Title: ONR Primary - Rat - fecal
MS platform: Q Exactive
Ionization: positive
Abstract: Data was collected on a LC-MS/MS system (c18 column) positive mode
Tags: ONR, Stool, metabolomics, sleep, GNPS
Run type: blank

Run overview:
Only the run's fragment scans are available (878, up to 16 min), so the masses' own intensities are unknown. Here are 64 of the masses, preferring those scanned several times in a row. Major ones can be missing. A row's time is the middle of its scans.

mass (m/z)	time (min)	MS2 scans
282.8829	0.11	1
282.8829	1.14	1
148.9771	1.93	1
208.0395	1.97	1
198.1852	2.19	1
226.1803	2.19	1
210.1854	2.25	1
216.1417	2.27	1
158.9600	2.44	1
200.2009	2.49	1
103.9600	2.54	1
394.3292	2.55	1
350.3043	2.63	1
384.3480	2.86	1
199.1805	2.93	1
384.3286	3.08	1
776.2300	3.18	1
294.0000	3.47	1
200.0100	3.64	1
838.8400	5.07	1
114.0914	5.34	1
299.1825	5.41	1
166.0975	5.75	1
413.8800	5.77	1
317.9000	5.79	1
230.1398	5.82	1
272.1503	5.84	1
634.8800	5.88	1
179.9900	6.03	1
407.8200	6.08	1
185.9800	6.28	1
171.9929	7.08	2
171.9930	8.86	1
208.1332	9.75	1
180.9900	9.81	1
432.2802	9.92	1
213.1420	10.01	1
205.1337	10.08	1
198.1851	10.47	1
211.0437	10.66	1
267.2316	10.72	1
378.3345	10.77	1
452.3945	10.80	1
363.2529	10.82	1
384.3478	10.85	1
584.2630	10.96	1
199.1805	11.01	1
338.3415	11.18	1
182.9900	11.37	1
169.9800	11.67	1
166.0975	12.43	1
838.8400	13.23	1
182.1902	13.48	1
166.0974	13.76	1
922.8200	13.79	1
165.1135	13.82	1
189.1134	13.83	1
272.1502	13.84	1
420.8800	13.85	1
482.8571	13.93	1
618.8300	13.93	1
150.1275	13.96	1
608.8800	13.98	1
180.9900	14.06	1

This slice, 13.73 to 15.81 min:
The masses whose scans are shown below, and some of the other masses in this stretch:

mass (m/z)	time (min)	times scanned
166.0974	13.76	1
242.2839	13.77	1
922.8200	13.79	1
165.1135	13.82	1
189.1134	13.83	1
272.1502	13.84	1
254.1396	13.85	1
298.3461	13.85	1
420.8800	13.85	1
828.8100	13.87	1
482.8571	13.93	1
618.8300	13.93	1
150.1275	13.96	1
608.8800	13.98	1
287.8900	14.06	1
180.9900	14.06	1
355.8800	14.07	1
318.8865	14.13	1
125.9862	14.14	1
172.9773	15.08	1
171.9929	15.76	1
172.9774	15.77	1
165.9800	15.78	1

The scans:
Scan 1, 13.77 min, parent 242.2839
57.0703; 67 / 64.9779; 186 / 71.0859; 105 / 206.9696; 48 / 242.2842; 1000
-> The ion is C16H36N+.

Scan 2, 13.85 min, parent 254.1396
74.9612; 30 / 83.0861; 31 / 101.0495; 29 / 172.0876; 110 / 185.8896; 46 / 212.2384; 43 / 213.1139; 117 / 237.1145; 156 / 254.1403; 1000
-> The ion is C14H16N5+. Estimated probability 0.98.
Assigned peaks:
254.1403: C14H16N5+ precursor
237.1145: C14H13N4+ (loss of NH3)
213.1139: C12H13N4+ (loss of C2H3N)
172.0876: C10H10N3+ (loss of C4H6N2)
83.0861: C6H11+ (loss of C8H5N5)

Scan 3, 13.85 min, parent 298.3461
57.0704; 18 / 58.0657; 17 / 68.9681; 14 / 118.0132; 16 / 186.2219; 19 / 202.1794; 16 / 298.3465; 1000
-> The ion is C20H44N+. Estimated probability 1.00. Class: Organonitrogen compounds.
Assigned peaks:
298.3465: C20H44N+ precursor
186.2219: C12H28N+ (loss of C8H16)
58.0657: C3H8N+
57.0704: C4H9+

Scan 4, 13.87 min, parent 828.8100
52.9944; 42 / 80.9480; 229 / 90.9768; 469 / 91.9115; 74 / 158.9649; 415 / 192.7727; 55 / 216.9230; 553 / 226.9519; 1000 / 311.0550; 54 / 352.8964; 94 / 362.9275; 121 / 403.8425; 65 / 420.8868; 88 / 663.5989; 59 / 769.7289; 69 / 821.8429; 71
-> Probably not a sample metabolite as such: salt cluster ion, C11H11O22ClNa13+. Estimated probability 0.81.

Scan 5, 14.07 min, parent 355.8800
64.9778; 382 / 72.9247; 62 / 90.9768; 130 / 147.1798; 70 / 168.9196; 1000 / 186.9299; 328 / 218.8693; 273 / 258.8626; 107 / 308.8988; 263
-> Likely inorganic or metal-containing ion. Estimated probability 0.80.

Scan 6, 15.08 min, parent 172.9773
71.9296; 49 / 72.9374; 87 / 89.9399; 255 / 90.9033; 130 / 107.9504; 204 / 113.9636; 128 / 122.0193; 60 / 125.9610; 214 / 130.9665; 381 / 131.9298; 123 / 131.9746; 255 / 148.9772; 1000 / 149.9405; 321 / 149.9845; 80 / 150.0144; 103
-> Likely inorganic or metal-containing ion. Estimated probability 0.80.

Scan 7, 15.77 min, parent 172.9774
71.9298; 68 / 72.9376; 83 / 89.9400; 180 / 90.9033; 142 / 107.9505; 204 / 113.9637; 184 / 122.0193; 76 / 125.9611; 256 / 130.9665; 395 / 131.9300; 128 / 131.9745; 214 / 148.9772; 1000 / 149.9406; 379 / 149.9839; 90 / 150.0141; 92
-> Likely inorganic or metal-containing ion. Estimated probability 0.80.

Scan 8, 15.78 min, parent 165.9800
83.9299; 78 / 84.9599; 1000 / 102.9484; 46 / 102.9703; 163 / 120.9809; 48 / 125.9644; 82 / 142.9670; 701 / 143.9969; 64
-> Likely inorganic or metal-containing ion. Estimated probability 0.80.

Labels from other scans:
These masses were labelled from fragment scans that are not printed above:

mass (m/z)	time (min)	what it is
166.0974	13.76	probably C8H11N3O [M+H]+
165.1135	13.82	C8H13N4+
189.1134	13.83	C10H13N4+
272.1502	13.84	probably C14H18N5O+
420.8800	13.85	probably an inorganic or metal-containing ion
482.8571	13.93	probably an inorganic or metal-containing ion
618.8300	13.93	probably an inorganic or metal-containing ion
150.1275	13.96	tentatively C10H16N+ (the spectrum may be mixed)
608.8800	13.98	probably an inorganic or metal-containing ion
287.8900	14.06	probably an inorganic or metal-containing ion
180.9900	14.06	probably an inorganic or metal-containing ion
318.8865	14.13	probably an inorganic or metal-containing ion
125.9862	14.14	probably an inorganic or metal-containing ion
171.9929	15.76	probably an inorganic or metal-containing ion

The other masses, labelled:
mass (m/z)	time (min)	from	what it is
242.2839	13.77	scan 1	probably C16H36N+
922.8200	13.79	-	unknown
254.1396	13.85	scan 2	C14H16N5+
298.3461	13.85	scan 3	C20H44N+
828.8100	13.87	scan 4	probably a salt cluster ion
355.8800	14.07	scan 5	probably an inorganic or metal-containing ion
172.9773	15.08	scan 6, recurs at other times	probably an inorganic or metal-containing ion (perhaps background, or a peak's tail)
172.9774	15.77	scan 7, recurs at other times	probably an inorganic or metal-containing ion (perhaps background, or a peak's tail)
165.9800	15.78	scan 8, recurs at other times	probably an inorganic or metal-containing ion (perhaps background, or a peak's tail)